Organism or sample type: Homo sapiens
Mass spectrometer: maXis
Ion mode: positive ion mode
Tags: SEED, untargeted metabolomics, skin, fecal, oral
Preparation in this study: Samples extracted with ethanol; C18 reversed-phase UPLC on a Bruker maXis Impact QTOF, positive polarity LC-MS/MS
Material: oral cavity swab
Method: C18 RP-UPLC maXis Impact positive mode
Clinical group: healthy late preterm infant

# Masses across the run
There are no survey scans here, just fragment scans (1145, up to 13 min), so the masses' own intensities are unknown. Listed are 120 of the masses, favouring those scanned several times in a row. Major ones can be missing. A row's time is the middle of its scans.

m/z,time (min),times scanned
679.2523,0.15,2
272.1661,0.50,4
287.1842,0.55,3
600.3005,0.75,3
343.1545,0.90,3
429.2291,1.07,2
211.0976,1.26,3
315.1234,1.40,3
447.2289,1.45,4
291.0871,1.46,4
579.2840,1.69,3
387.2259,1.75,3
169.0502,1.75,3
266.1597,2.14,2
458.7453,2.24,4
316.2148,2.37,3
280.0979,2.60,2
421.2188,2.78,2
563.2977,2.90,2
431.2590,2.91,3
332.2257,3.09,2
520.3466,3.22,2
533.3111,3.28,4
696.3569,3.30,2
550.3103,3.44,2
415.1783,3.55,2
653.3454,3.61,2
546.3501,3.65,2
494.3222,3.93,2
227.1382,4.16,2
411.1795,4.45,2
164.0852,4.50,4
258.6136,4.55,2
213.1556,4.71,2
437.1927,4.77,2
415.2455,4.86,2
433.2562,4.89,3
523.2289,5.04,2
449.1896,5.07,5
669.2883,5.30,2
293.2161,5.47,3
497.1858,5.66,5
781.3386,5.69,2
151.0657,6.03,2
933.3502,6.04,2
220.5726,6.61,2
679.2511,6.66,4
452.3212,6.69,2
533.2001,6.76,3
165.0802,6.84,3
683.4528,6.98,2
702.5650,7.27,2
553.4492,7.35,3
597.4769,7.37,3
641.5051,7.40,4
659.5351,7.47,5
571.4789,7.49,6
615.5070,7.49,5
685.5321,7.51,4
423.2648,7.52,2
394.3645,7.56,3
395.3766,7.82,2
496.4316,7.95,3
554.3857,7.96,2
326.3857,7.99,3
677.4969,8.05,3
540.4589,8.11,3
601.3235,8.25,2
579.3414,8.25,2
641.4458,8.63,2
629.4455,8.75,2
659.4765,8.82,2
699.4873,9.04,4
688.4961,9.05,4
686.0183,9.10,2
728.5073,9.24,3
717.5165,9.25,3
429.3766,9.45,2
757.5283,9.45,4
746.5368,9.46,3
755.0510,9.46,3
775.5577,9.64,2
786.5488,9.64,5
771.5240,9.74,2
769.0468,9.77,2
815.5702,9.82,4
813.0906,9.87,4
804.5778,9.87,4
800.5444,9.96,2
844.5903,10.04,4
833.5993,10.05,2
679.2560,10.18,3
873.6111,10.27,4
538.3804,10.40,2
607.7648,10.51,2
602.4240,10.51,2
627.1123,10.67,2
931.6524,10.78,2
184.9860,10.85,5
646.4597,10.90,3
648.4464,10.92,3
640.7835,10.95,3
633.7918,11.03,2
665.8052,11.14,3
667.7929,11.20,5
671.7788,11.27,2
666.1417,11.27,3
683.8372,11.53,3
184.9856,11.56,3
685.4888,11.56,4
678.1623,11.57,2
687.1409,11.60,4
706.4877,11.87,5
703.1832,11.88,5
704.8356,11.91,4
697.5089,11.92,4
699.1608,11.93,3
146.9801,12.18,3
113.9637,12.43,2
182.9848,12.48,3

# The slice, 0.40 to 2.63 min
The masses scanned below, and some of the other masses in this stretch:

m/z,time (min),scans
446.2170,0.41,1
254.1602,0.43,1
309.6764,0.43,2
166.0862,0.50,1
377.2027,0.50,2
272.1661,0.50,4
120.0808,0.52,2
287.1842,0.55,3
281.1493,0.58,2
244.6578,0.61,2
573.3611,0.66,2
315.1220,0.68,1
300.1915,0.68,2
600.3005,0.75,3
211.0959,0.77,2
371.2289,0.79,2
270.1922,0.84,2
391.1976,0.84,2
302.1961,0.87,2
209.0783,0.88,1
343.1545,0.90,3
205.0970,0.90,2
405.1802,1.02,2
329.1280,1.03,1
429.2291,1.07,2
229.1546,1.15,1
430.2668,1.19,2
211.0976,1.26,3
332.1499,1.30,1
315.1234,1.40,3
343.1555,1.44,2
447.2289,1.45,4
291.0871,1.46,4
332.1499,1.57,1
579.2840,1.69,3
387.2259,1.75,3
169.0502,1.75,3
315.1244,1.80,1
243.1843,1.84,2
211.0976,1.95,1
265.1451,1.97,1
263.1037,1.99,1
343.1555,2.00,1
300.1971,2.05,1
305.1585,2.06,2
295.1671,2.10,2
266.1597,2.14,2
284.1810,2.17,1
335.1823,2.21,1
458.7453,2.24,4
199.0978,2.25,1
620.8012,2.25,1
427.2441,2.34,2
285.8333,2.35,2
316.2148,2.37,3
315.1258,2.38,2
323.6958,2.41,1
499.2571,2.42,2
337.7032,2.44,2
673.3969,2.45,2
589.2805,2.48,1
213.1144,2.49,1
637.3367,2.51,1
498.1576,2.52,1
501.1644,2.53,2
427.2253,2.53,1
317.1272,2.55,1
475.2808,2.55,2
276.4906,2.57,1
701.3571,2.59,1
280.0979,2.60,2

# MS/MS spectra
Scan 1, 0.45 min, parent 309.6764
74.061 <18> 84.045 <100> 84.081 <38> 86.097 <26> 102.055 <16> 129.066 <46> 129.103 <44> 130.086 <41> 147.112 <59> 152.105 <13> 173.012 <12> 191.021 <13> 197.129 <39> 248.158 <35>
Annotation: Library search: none. No confident formula. Fragments with one fitting formula: 102.055 C4H8NO2+, 86.097 C5H12N+, 84.081 C5H10N+, 84.045 C4H6NO+. Possible markers: 86.097 (leucine or isoleucine immonium), 84.081 (lysine or pipecolate immonium), 84.045 (glutamate or glutamine fragment).

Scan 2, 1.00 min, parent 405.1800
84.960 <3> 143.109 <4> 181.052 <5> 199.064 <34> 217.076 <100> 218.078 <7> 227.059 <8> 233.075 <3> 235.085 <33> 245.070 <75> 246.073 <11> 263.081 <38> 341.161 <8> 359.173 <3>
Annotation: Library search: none. Formula candidates: C16H29N4O6S+ 0.30.

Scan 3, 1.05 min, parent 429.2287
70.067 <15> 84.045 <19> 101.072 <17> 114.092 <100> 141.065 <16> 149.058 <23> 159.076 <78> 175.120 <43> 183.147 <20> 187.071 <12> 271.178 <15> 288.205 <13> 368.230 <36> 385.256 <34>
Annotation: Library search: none. No confident formula. Fragments with one fitting formula: 159.076 C6H11N2O3+, 141.065 C6H9N2O2+, 114.092 C6H12NO+, 84.045 C4H6NO+. Possible markers: 84.045 (glutamate or glutamine fragment).

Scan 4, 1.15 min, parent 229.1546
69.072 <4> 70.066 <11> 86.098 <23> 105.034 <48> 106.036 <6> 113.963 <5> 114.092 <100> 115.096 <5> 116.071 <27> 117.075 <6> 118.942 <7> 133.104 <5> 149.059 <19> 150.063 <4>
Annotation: Ion C11H21N2O3+, likely [M+H]+ of C11H20N2O3; structure open. Class: Carboxylic acids and derivatives. This scan alone may not settle the call.
Peak assignments: 116.071: C5H10NO2+; 114.092: C6H12NO+; 105.034: C7H5O+
Ranked candidates for C11H20N2O3 [M+H]+: 10% H-Ile-Pro-OH, CCC(C)C(N)C(=O)N1CCCC1C(=O)O; 5% Leucylproline, CC(C)CC(N)C(=O)N1CCCC1C(=O)O; 85% not listed

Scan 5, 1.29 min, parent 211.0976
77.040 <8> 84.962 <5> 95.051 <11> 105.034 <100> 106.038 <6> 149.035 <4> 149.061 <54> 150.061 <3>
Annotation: Likely 2-(2-Hydroxyethoxy)ethyl benzoate, O=C(OCCOCCO)c1ccccc1 (C11H14O4, [M+H]+). Class: Benzene and substituted derivatives.
Peak assignments: 149.061: C9H9O2+; 105.034: C7H5O+ benzoyl
Ranked candidates for C11H14O4 [M+H]+: 75% 2-(2-Hydroxyethoxy)ethyl benzoate, O=C(OCCOCCO)c1ccccc1; 25% not listed

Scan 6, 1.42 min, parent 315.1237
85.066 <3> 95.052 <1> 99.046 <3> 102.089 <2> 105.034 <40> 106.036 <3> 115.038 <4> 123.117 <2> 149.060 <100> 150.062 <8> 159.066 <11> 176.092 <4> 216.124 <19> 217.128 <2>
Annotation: Tentatively Diethylene glycol dibenzoate, O=C(OCCOCCOC(=O)c1ccccc1)c1ccccc1 (C18H18O5, [M+H]+).
Peak assignments: 159.066: C7H11O4+; 149.060: C9H9O2+; 105.034: C7H5O+
Ranked candidates for C18H18O5 [M+H]+: 54% Diethylene glycol dibenzoate, O=C(OCCOCCOC(=O)c1ccccc1)c1ccccc1; 46% not listed

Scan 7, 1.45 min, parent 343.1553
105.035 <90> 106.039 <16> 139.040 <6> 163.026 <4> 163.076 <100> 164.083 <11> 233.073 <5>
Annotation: [M+H]+ of C20H22O5; a weak lead is Di(propylene glycol) dibenzoate, CC(COCC(C)OC(=O)c1ccccc1)OC(=O)c1ccccc1 or something close to it. This scan alone may not settle the call.
Peak assignments: 164.083: C10H12O2+•; 163.076: C10H11O2+; 139.040: C7H7O3+; 105.035: C7H5O+
Ranked candidates for C20H22O5 [M+H]+: 25% Di(propylene glycol) dibenzoate, CC(COCC(C)OC(=O)c1ccccc1)OC(=O)c1ccccc1; 15% 2-(2-benzoyloxypropoxy)propyl benzoate, CC(COC(=O)c1ccccc1)OCC(C)OC(=O)c1ccccc1; 7% 3-(3-benzoyloxypropoxy)propyl benzoate, O=C(OCCCOCCCOC(=O)c1ccccc1)c1ccccc1; 3% 3-(2-benzoyloxypropoxy)propyl benzoate, CC(COCCCOC(=O)c1ccccc1)OC(=O)c1ccccc1; 50% not listed

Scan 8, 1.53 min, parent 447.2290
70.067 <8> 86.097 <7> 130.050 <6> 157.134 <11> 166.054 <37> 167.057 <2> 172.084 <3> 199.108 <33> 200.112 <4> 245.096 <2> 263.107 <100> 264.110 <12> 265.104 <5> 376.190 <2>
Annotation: Likely magnesium adduct ion: MgC15H36N4O8Na+.

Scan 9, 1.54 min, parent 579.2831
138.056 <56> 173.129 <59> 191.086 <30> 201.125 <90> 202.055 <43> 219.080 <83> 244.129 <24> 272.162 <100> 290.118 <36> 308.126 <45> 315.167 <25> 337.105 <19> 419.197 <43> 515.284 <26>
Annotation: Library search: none. No confident formula. Fragments with one fitting formula: 138.056 C7H8NO2+.

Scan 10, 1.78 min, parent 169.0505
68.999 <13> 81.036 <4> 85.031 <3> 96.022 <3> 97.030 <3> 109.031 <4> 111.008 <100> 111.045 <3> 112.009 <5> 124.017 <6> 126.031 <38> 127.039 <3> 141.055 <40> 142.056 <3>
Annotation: Tentatively 2,6-Dimethoxyquinone, COC1=CC(=O)C=C(OC)C1=O (C8H8O4, [M+H]+). Class: Organooxygen compounds.
Peak assignments: 141.055: C7H9O3+; 126.031: C6H6O3+•; 111.008: C5H3O3+
Ranked candidates for C8H8O4 [M+H]+: 60% 2,6-Dimethoxyquinone, COC1=CC(=O)C=C(OC)C1=O; 14% 2,5-Dimethoxy-1,4-benzoquinone, COC1=CC(=O)C(OC)=CC1=O; 5% 4,5-dimethoxycyclohexa-3,5-diene-1,2-dione, COC1=CC(=O)C(=O)C=C1OC; 4% 3,5-dimethoxycyclohexa-3,5-diene-1,2-dione, COC1=CC(=O)C(=O)C(OC)=C1; 17% not listed

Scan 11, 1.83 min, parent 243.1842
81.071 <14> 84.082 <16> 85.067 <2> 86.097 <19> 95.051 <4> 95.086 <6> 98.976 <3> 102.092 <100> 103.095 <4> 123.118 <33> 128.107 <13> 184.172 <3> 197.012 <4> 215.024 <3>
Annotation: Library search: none. No confident formula. Fragments with one fitting formula: 95.086 C7H11+, 86.097 C5H12N+, 81.071 C6H9+. Possible markers: 86.097 (leucine or isoleucine immonium).

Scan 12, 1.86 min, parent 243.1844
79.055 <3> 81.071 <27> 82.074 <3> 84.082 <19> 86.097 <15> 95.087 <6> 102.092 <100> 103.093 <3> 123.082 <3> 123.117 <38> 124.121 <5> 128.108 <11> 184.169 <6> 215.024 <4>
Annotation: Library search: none. No confident formula. Fragments with one fitting formula: 123.117 C9H15+, 86.097 C5H12N+.

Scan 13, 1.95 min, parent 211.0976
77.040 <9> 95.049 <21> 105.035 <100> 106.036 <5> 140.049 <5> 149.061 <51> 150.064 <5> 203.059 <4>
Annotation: Ion formula probably C11H15O4+. This scan alone may not settle the call.

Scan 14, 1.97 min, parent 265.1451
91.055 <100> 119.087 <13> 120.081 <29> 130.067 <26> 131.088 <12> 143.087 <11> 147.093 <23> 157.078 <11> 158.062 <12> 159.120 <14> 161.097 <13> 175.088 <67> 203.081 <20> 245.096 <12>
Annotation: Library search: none. No confident formula. Mass differences fit C6H10O4 to 119.087. Fragments with one fitting formula: 120.081 C8H10N+. Possible markers: 120.081 (phenylalanine immonium).

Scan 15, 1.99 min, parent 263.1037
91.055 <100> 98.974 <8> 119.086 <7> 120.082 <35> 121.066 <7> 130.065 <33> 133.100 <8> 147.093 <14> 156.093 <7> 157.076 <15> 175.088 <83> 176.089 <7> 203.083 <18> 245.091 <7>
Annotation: [M+H]+ of C13H14N2O4; a weak lead is O=C(O)CC1NC(=O)C(Cc2ccccc2)NC1=O or something close to it. Class: Carboxylic acids and derivatives.
Peak assignments: 157.076: C10H9N2+; 147.093: C9H11N2+; 130.065: C9H8N+; 120.082: C8H10N+; 119.086: C9H11+; 91.055: C7H7+

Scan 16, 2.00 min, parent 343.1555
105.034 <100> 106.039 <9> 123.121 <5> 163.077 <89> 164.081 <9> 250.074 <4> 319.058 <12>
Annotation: Ion formula probably C20H23O5+. This scan alone may not settle the call.

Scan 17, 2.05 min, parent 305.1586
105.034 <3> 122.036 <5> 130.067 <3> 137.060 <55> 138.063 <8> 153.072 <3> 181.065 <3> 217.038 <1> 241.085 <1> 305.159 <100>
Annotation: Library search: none. Formula candidates: C14H25O7+ 0.31. Fragments with one fitting formula: 137.060 C8H9O2+.

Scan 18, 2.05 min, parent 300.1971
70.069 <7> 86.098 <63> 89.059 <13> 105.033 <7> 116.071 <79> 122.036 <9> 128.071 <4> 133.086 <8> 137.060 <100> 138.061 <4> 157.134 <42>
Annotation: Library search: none. No confident formula. Fragments with one fitting formula: 116.071 C5H10NO2+, 89.059 C4H9O2+.

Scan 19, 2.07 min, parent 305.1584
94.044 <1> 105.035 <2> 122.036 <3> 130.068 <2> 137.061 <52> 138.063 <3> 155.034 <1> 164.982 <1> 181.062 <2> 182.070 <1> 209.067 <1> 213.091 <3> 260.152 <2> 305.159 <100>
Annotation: Ion formula probably C12H26NaO7+. Another ion of the same compound would help confirm this.
Peak assignments: 305.159: C12H26NaO7+ (precursor); 137.061: C8H9O2+

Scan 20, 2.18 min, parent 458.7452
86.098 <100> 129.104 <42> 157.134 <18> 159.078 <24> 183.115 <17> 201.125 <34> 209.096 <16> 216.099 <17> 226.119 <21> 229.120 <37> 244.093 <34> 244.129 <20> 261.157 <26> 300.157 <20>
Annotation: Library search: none. No confident formula. Fragments with one fitting formula: 157.134 C8H17N2O+.

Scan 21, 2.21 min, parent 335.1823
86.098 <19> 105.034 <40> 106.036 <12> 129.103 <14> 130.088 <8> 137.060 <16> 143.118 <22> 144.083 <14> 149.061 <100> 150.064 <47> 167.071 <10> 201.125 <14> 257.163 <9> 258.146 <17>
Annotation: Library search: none. No confident formula. Fragments with one fitting formula: 129.103 C6H13N2O+.

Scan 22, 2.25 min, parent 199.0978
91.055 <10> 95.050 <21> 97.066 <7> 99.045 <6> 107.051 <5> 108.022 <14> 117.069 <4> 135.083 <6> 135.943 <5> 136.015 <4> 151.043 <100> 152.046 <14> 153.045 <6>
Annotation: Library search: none. Formula candidates: C11H11N4+ 0.23. Fragments with one fitting formula: 95.050 C6H7O+.

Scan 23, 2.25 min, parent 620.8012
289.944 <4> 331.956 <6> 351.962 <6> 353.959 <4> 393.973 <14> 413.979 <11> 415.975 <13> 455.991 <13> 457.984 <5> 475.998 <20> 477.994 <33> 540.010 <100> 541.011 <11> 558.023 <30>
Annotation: Likely inorganic or metal-containing ion.

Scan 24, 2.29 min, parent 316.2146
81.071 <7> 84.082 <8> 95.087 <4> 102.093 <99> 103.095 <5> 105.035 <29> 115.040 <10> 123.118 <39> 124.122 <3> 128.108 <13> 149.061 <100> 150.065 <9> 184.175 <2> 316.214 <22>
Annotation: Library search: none. No confident formula. Fragments with one fitting formula: 128.108 C7H14NO+, 123.118 C9H15+.

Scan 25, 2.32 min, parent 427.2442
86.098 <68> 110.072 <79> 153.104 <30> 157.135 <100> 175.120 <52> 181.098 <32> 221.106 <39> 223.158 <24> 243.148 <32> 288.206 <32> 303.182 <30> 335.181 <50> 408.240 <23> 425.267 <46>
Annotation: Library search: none. No confident formula.

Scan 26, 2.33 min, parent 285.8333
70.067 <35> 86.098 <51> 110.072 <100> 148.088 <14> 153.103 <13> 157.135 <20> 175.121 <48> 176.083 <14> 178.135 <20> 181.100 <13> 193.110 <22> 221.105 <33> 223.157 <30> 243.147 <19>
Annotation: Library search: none. No confident formula.

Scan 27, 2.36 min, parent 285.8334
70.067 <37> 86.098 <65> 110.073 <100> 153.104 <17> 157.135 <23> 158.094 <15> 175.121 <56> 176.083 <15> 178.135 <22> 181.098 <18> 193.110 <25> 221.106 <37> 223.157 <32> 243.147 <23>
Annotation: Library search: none. No confident formula.

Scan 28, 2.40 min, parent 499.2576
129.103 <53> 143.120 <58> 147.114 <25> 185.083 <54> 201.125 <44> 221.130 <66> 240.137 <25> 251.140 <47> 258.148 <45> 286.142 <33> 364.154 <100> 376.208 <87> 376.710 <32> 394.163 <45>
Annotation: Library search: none. No confident formula. Fragments with one fitting formula: 129.103 C6H13N2O+.

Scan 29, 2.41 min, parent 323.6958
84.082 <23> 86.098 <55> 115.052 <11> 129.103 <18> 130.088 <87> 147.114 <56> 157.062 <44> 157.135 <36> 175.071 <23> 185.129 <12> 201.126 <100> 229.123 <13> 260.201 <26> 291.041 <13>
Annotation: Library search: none. No confident formula. Fragments with one fitting formula: 84.082 C5H10N+. Possible markers: 84.082 (lysine or pipecolate immonium).

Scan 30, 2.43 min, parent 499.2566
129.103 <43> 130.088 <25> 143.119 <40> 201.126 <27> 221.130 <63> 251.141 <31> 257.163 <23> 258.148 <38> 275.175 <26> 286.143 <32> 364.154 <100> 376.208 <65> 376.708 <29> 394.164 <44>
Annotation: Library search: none. No confident formula.

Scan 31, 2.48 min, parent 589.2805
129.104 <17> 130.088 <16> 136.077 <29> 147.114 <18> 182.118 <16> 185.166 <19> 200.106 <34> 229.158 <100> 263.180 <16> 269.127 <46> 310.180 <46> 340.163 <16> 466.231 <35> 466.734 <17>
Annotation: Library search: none. No confident formula.

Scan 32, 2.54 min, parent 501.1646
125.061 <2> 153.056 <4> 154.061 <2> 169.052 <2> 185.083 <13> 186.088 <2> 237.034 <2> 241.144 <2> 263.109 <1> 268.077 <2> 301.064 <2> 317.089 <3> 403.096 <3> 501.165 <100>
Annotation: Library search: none. No confident formula.

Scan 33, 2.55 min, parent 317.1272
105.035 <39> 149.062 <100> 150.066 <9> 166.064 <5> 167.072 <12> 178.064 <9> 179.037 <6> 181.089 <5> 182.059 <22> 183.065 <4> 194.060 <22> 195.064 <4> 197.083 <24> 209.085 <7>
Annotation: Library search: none. Formula candidates: C12H21N4O4S+ 0.12.

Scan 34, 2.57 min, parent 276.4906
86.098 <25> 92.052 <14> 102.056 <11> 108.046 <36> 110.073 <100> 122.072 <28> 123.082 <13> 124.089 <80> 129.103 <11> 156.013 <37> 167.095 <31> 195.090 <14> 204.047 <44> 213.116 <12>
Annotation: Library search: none. No confident formula.

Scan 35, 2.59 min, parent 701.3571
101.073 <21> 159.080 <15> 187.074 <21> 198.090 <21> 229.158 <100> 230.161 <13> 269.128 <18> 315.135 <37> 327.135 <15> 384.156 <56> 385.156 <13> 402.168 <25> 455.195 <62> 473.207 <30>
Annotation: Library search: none. No confident formula.

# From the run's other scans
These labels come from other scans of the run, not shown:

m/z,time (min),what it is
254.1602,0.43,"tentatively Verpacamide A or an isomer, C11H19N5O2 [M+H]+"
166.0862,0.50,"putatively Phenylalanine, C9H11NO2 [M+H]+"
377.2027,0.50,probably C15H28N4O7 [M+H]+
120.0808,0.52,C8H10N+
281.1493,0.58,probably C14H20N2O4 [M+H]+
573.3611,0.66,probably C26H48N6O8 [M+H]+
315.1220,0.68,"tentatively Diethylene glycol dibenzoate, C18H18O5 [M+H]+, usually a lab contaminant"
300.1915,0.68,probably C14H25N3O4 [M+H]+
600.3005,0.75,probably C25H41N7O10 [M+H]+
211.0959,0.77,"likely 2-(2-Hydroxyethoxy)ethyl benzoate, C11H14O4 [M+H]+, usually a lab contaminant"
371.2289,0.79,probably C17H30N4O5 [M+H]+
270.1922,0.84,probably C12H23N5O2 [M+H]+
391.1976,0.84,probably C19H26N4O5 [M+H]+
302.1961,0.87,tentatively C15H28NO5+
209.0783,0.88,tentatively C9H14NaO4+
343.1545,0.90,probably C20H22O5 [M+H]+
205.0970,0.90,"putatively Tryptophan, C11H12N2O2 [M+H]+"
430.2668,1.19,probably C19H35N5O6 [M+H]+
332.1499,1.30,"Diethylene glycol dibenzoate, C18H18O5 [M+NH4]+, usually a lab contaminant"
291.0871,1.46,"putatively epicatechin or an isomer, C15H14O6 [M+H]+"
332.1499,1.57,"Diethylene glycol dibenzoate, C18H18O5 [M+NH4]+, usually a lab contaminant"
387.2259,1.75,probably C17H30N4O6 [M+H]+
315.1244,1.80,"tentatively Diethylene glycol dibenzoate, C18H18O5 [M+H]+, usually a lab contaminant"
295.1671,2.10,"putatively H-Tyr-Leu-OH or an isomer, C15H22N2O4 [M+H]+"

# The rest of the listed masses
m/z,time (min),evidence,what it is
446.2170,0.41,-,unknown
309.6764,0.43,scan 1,unknown
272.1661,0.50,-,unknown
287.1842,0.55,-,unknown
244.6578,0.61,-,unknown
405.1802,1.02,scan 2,unknown
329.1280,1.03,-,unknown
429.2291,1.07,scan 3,unknown
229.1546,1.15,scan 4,probably C11H20N2O3 [M+H]+
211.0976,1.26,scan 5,"likely 2-(2-Hydroxyethoxy)ethyl benzoate, C11H14O4 [M+H]+, usually a lab contaminant"
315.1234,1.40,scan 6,"tentatively Diethylene glycol dibenzoate, C18H18O5 [M+H]+, usually a lab contaminant"
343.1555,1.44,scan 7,"tentatively Di(propylene glycol) dibenzoate or an isomer, C20H22O5 [M+H]+, usually a lab contaminant"
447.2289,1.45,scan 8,probably a magnesium adduct ion
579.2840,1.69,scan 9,unknown
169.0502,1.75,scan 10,"tentatively 2,6-Dimethoxyquinone, C8H8O4 [M+H]+"
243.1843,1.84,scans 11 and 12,unknown
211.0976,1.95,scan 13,tentatively C11H15O4+
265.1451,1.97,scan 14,unknown
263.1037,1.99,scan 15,"tentatively O=C(O)CC1NC(=O)C(Cc2ccccc2)NC1=O or an isomer, C13H14N2O4 [M+H]+"
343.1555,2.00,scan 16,tentatively C20H23O5+
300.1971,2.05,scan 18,unknown
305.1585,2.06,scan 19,tentatively C12H26NaO7+
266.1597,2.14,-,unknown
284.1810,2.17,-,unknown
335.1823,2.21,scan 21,unknown
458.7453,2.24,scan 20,unknown
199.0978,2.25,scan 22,unknown
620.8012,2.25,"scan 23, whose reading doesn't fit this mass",unknown
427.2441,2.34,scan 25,unknown
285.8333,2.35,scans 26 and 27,unknown
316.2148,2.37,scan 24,unknown
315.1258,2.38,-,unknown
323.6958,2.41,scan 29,unknown
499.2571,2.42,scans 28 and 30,unknown
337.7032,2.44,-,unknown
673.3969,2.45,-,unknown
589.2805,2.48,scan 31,unknown
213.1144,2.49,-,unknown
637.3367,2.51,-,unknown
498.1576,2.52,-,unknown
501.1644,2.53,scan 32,unknown
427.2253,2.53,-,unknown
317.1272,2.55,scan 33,unknown
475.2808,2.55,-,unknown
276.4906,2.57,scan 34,unknown
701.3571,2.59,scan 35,unknown
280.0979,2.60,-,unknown